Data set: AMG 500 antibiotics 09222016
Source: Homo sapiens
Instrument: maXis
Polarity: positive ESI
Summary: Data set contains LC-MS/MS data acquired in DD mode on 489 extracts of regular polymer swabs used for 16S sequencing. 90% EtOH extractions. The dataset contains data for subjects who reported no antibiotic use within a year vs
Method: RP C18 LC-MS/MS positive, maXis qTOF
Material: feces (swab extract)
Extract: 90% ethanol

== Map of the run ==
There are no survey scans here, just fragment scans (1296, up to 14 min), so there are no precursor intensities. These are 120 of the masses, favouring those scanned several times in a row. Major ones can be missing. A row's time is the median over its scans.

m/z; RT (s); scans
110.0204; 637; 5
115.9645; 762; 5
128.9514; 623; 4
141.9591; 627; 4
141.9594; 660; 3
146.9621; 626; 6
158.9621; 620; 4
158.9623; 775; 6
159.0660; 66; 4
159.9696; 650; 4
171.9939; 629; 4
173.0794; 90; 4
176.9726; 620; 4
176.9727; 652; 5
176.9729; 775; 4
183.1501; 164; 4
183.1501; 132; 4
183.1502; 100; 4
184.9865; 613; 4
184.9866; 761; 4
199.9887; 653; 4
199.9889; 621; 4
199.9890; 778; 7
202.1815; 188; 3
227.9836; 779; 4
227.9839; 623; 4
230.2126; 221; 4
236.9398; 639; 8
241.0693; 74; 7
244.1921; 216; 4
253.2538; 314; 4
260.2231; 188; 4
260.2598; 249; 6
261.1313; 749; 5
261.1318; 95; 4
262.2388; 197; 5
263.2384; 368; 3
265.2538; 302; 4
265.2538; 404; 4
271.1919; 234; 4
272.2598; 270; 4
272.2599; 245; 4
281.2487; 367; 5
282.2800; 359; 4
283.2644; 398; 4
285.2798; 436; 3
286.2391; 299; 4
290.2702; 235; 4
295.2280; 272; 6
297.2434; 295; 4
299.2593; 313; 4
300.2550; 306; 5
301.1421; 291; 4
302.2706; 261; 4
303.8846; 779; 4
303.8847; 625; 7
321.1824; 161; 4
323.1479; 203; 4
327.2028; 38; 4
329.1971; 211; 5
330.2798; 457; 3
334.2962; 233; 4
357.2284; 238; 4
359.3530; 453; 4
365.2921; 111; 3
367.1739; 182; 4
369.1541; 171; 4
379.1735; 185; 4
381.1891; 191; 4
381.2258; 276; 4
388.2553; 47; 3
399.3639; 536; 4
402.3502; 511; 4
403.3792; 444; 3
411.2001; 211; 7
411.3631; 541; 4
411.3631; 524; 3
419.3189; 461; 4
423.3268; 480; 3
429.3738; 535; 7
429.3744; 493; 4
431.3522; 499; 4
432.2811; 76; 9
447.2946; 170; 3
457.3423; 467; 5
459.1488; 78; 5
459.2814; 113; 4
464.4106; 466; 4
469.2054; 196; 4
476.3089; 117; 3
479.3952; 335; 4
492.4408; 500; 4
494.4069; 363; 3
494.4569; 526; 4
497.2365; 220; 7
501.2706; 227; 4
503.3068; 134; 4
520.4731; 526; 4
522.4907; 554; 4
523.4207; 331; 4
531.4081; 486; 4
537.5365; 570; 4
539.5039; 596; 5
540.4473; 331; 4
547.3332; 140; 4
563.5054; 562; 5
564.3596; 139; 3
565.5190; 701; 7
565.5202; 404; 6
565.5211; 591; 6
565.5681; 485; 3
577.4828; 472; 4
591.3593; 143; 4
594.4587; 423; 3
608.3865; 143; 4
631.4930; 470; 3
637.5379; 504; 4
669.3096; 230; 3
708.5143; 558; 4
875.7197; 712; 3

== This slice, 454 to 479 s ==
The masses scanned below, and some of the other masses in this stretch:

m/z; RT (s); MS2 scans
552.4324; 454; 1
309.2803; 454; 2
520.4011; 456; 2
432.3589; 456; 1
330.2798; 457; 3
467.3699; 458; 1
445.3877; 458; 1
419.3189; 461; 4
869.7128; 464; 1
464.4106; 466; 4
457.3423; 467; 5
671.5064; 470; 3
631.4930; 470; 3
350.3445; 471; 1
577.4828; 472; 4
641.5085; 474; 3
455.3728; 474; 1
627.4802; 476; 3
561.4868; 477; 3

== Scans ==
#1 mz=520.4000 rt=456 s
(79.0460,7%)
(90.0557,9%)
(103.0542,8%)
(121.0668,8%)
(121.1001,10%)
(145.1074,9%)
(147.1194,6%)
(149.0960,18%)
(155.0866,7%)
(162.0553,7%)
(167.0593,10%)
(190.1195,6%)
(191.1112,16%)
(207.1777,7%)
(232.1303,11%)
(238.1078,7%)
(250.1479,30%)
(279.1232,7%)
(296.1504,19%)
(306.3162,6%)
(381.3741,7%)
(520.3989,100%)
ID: Tentative composition C31H54NO5+. A better scan would help confirm this.

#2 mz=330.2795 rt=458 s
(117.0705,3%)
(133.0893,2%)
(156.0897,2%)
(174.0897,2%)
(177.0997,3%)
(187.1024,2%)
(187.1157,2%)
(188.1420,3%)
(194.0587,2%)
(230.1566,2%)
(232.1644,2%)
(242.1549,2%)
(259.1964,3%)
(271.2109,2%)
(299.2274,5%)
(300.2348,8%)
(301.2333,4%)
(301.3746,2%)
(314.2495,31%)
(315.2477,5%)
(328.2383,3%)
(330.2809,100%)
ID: Tentative composition C22H36NO+. A better scan would help confirm this. (p = 0.78).
Peak assignments:
117.0705 C9H9+
314.2495 C21H32NO+
330.2809 C22H36NO+ (precursor)

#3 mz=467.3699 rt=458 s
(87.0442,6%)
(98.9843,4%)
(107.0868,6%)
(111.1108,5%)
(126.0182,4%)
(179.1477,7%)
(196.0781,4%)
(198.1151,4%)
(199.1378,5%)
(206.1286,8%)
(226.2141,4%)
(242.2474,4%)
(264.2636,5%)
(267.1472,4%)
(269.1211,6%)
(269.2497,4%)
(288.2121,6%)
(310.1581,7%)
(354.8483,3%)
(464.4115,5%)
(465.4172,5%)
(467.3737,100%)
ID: Tentative composition C26H52NaO5+. This ion alone may not settle the call.

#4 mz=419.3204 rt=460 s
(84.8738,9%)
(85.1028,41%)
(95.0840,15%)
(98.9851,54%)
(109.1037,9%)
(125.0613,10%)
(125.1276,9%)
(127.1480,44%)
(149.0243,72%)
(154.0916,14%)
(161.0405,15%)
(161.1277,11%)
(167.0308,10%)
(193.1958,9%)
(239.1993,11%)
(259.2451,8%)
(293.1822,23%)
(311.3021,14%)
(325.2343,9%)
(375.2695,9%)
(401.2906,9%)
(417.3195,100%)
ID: Low-mass fragments fit 127.1480 C9H19+.

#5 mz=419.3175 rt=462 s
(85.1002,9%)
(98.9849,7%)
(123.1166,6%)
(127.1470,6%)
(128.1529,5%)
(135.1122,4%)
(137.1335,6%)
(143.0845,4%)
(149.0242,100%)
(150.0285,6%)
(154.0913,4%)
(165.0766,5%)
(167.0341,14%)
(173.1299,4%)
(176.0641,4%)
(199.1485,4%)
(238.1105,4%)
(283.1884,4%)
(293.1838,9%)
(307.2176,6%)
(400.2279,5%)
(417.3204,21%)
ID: Tentative composition C26H43O4+. (p = 0.61). Likely class: Benzene and substituted derivatives.
Peak assignments:
123.1166 C9H15+
137.1335 C10H17+
149.0242 C8H5O3+
167.0341 C8H7O4+
199.1485 C15H19+

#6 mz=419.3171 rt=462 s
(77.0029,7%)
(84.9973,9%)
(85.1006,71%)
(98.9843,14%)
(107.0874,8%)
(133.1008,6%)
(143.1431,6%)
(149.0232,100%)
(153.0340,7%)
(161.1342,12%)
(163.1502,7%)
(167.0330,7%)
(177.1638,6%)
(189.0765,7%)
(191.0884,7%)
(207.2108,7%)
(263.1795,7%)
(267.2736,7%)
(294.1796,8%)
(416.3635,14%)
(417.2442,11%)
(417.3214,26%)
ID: Tentative composition C26H43O4+. (p = 0.86).
Possible structures for C26H42O4 [M+H]+ (probability):
Diisononyl phthalate, CC(C)CCCCCCOC(=O)c1ccccc1C(=O)OCCCCCCC(C)C 0.26
bis(4,5-dimethylheptyl) benzene-1,2-dicarboxylate, CCC(C)C(C)CCCOC(=O)c1ccccc1C(=O)OCCCC(C)C(C)CC 0.05
2-(15-methylheptadecoxycarbonyl)benzoic acid, CCC(C)CCCCCCCCCCCCCCOC(=O)c1ccccc1C(=O)O 0.04
Octyl decyl phthalate, CCCCCCCCCCOC(=O)c1ccccc1C(=O)OCCCCCCCC 0.04
2-(16-methylheptadecoxycarbonyl)benzoic acid, CC(C)CCCCCCCCCCCCCCCOC(=O)c1ccccc1C(=O)O 0.03
something else 0.58
Peak assignments:
85.1006 C6H13+
133.1008 C10H13+
143.1431 C9H19O+
149.0232 C8H5O3+
177.1638 C13H21+
207.2108 C15H27+

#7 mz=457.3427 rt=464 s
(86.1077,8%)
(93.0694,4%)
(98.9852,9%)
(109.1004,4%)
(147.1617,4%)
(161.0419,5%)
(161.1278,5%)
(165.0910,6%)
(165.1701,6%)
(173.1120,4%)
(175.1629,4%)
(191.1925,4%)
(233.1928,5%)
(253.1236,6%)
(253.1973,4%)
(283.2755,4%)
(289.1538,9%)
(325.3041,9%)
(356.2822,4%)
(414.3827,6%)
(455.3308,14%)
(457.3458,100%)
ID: Tentative composition C24H51NaO4P+. This ion alone may not settle the call.

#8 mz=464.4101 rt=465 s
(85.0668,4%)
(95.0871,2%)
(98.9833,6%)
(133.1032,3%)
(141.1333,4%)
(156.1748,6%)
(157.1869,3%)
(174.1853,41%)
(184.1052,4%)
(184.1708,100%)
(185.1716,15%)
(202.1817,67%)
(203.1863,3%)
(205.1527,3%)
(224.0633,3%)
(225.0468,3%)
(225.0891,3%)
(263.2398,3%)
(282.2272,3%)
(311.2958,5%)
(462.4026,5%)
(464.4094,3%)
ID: Tentative composition C29H54NO3+. (p = 0.55).
Peak assignments:
156.1748 C10H22N+
174.1853 C10H24NO+
184.1708 C11H22NO+
202.1817 C11H24NO2+
311.2958 C20H39O2+

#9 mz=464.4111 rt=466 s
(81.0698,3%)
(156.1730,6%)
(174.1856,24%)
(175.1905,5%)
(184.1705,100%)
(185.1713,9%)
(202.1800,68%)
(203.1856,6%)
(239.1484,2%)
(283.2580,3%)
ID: Tentative composition C29H54NO3+. (p = 0.55).
Peak assignments:
174.1856 C10H24NO+
184.1705 C11H22NO+
202.1800 C11H24NO2+

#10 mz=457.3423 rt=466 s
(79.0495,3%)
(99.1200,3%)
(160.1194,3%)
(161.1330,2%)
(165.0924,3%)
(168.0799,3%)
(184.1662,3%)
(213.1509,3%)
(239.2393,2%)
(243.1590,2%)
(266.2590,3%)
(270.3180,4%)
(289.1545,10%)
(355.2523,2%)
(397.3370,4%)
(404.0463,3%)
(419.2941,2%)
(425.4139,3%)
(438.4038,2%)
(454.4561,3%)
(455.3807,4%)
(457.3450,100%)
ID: Tentative composition C24H51NaO4P+. This ion alone may not settle the call.

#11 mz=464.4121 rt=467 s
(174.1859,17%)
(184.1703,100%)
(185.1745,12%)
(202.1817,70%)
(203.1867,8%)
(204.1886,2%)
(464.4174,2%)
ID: Tentative composition C29H54NO3+. (p = 0.55).
Peak assignments:
174.1859 C10H24NO+
184.1703 C11H22NO+
202.1817 C11H24NO2+

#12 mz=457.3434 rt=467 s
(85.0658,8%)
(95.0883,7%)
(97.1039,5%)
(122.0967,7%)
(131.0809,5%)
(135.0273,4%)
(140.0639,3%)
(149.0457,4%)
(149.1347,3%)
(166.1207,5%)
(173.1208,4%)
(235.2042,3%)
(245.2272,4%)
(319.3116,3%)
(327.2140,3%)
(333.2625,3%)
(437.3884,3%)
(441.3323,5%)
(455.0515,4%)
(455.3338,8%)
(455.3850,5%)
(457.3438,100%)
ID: Tentative composition C24H51NaO4P+. This ion alone may not settle the call.

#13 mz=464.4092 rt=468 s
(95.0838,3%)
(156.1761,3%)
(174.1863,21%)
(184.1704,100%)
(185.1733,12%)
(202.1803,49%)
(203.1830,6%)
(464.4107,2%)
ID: Tentative composition C29H54NO3+. (p = 0.55).
Peak assignments:
174.1863 C10H24NO+
184.1704 C11H22NO+
202.1803 C11H24NO2+
464.4107 C29H54NO3+ (precursor)

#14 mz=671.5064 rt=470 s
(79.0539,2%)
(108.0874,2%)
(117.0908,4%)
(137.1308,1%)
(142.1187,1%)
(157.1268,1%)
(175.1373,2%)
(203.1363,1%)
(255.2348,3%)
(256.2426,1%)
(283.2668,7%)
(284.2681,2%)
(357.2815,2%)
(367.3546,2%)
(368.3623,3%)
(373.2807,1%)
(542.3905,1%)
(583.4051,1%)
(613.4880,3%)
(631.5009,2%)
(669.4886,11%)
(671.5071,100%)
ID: Low-mass fragments fit 79.0539 C6H7+.

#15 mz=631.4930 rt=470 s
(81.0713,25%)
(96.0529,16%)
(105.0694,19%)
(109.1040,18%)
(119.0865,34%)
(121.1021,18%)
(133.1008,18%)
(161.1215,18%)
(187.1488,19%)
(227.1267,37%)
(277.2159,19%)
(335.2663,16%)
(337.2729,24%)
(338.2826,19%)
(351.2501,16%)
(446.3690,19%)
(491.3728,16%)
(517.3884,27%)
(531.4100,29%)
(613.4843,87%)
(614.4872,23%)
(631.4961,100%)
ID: Tentative composition C39H67O6+.

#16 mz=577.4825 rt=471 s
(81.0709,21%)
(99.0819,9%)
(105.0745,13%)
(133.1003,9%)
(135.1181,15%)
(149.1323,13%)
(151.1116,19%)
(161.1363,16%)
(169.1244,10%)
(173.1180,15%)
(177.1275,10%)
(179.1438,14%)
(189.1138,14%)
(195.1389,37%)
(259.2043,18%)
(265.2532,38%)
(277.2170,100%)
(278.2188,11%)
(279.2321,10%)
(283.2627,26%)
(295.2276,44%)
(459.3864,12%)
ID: Tentative composition C36H65O5+. (p = 0.63).
Peak assignments:
81.0709 C6H9+
135.1181 C10H15+
149.1323 C11H17+
151.1116 C10H15O+
173.1180 C9H17O3+
177.1275 C12H17O+
179.1438 C12H19O+
195.1389 C12H19O2+
265.2532 C18H33O+
277.2170 C18H29O2+
279.2321 C18H31O2+
283.2627 C18H35O2+
295.2276 C18H31O3+
459.3864 C30H51O3+

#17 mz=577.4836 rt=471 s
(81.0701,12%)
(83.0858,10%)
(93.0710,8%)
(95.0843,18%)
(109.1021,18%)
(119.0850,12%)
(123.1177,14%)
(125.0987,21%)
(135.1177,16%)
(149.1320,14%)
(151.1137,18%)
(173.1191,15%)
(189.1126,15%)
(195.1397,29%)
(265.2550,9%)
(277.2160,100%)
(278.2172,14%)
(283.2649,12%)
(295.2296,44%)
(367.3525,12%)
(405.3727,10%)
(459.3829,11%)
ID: Tentative composition C36H65O5+. (p = 0.66).
Peak assignments:
81.0701 C6H9+
83.0858 C6H11+
93.0710 C7H9+
109.1021 C8H13+
119.0850 C9H11+
123.1177 C9H15+
135.1177 C10H15+
149.1320 C11H17+
189.1126 C9H17O4+
277.2160 C18H29O2+
283.2649 C18H35O2+
405.3727 C27H49O2+
459.3829 C30H51O3+

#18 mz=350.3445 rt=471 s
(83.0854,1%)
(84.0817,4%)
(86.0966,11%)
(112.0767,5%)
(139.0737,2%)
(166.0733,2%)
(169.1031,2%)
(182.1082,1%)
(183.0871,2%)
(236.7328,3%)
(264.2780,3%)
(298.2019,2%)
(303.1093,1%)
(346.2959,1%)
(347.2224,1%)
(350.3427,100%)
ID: Low-mass fragments fit 112.0767 C6H10NO+, 86.0966 C5H12N+, 84.0817 C5H10N+, 83.0854 C6H11+. Commonly read as 86.0966 (leucine or isoleucine immonium), 84.0817 (lysine or pipecolate immonium), though other structures fit.

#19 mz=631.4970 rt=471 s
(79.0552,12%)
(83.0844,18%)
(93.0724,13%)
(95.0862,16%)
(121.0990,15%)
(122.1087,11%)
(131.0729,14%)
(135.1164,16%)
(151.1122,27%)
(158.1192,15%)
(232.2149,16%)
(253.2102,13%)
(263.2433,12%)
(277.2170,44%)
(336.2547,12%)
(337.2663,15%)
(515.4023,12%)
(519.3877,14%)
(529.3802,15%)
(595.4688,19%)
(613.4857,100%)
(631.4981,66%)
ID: Tentative composition C39H67O6+. A better scan would help confirm this.

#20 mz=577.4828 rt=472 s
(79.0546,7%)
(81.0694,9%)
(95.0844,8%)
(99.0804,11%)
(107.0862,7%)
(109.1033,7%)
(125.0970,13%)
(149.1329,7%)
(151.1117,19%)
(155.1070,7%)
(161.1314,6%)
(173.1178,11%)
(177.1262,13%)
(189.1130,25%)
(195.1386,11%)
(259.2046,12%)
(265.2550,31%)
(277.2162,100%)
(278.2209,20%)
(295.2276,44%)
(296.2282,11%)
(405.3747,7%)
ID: Tentative composition C36H65O5+. (p = 0.63).
Peak assignments:
79.0546 C6H7+
81.0694 C6H9+
99.0804 C6H11O+
107.0862 C8H11+
125.0970 C8H13O+
149.1329 C11H17+
151.1117 C10H15O+
155.1070 C9H15O2+
173.1178 C9H17O3+
189.1130 C9H17O4+
195.1386 C12H19O2+
259.2046 C18H27O+
277.2162 C18H29O2+
295.2276 C18H31O3+
405.3747 C27H49O2+

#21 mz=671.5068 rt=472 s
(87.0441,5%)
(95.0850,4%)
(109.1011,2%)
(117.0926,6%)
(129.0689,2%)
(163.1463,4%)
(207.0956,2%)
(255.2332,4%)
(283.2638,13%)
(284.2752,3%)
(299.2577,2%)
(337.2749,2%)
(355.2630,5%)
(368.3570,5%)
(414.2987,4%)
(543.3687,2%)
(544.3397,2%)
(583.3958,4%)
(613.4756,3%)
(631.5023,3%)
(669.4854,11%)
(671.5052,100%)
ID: Low-mass fragments fit 109.1011 C8H13+, 95.0850 C7H11+, 87.0441 C4H7O2+.

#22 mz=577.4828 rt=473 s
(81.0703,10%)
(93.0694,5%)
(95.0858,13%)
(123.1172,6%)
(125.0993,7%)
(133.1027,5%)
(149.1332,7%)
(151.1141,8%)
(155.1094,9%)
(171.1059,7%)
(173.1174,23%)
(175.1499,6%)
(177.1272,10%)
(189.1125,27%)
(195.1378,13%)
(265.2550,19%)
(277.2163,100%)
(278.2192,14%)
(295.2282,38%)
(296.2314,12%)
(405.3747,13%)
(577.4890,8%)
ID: Tentative composition C36H65O5+. (p = 0.63).
Peak assignments:
81.0703 C6H9+
93.0694 C7H9+
95.0858 C7H11+
123.1172 C9H15+
149.1332 C11H17+
173.1174 C9H17O3+
177.1272 C12H17O+
189.1125 C9H17O4+
195.1378 C12H19O2+
277.2163 C18H29O2+
295.2282 C18H31O3+
405.3747 C27H49O2+
577.4890 C36H65O5+ (precursor)

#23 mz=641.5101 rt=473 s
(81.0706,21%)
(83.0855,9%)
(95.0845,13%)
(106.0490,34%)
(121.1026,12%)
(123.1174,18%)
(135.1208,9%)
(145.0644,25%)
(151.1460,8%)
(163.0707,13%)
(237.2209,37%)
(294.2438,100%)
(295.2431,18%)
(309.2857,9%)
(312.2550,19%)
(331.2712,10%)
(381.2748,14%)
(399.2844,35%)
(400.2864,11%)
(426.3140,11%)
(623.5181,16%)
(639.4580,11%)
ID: Likely formula C36H68N2O7 ([M+H]+, ion C36H69N2O7+). (p = 0.95). Likely class: Carboxylic acids and derivatives.
Possible structures for C36H68N2O7 [M+H]+ (probability):
CC(C)CCCCCCCCCCCC(=O)OC(CCCCCCCCCCC(C)C)CC(=O)NCC(=O)NC(CO)C(=O)O 0.13
NAGlySer 15:0/16:0, CCCCCCCCCCCCCCC(=O)OC(CCCCCCCC)CCCCCCC(=O)NCC(=O)NC(CO)C(=O)O 0.11
Topostin D (D640), CCCCCCCCCCCCCC(CC(=O)NCC(=O)NC(CO)C(=O)O)OC(=O)CCCCCCCCCCCC(C)C 0.09
something else 0.67
Peak assignments:
81.0706 C6H9+
83.0855 C6H11+
106.0490 C3H8NO3+
123.1174 C9H15+
145.0644 C10H9O+
163.0707 C5H11N2O4+
237.2209 C16H29O+
294.2438 C18H32NO2+
295.2431 C22H31+
312.2550 C18H34NO3+
381.2748 C21H37N2O4+
399.2844 C21H39N2O5+

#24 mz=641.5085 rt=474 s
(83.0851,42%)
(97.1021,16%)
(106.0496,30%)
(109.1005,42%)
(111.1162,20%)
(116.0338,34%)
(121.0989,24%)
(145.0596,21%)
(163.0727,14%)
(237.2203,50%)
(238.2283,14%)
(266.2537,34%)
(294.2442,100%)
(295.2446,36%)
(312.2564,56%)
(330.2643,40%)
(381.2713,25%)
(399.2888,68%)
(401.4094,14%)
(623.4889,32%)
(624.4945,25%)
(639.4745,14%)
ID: Likely formula C36H68N2O7 ([M+H]+, ion C36H69N2O7+). (p = 1.00). Likely class: Carboxylic acids and derivatives.
Possible structures for C36H68N2O7 [M+H]+ (probability):
NAGlySer 15:0/16:0, CCCCCCCCCCCCCCC(=O)OC(CCCCCCCC)CCCCCCC(=O)NCC(=O)NC(CO)C(=O)O 0.21
CC(C)CCCCCCCCCCCC(=O)OC(CCCCCCCCCCC(C)C)CC(=O)NCC(=O)NC(CO)C(=O)O 0.19
Topostin D (D640), CCCCCCCCCCCCCC(CC(=O)NCC(=O)NC(CO)C(=O)O)OC(=O)CCCCCCCCCCCC(C)C 0.06
CCCCCCCCCCCCCC(=O)OC(CCCCCCCC)CCCCCCCC(=O)NCC(=O)NC(CO)C(=O)O 0.03
CC(C)CCCCCCCCCCCC(CC(=O)NCC(=O)NC(CO)C(=O)O)OC(=O)CCCCCCCCCCC(C)C (in silico) 0.03
something else 0.48
Peak assignments:
83.0851 C6H11+
97.1021 C7H13+
106.0496 C3H8NO3+
109.1005 C8H13+
111.1162 C8H15+
116.0338 C4H6NO3+
163.0727 C5H11N2O4+
237.2203 C16H29O+
294.2442 C18H32NO2+
312.2564 C21H32N2+•
330.2643 C18H36NO4+
401.4094 C24H53N2O2+

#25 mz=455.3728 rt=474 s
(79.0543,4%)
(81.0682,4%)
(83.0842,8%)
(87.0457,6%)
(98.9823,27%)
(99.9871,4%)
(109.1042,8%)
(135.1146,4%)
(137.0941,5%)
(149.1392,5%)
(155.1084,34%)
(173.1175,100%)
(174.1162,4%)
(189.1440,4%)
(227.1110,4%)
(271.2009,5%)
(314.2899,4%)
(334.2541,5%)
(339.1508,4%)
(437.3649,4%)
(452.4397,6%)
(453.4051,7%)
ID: Tentative composition C27H51O5+.
Peak assignments:
173.1175 C9H17O3+
437.3649 C27H49O4+

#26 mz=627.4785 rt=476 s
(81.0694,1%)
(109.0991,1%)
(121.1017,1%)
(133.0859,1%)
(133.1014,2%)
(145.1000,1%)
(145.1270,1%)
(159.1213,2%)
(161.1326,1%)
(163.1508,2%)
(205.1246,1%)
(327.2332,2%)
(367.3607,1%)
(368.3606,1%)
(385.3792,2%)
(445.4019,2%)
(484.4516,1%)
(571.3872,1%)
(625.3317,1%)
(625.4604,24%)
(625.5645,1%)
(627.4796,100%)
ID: Tentative composition C34H68NaO8+. This ion alone may not settle the call.

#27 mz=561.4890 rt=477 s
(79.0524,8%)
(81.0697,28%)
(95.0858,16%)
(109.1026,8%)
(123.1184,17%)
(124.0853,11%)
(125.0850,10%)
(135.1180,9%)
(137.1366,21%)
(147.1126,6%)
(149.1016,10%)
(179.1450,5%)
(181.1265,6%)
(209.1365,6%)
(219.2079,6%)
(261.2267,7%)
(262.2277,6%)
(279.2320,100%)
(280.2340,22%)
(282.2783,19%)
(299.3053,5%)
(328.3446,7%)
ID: Composition C36H65O4+; not identified further. (p = 0.96).
Peak assignments:
81.0697 C6H9+
95.0858 C7H11+
135.1180 C10H15+
279.2320 C18H31O2+

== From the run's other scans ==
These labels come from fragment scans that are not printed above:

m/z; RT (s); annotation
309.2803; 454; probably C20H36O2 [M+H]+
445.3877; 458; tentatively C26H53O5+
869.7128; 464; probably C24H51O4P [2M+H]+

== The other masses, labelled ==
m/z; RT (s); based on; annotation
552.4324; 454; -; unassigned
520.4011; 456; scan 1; tentatively C31H54NO5+
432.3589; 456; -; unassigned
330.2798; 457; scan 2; tentatively C22H36NO+
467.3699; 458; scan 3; tentatively C26H52NaO5+
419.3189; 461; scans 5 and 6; tentatively C26H43O4+
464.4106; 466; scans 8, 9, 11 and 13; tentatively C29H54NO3+
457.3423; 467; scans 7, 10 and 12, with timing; probably [M+Na]+ of the molecule that gives 869.7128 (C24H51O4P)
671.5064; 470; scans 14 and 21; unassigned
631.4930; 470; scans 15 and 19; tentatively C39H67O6+
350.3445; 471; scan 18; unassigned
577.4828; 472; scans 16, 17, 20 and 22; tentatively C36H65O5+
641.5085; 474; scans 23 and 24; probably C36H68N2O7 [M+H]+
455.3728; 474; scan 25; tentatively C27H51O5+
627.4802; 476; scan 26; tentatively C34H68NaO8+
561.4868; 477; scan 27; C36H65O4+

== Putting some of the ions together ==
- At 464 s, 2 masses probably come from one molecule, C24H51O4P: 869.7128 [2M+H]+ and 457.3423 [M+Na]+.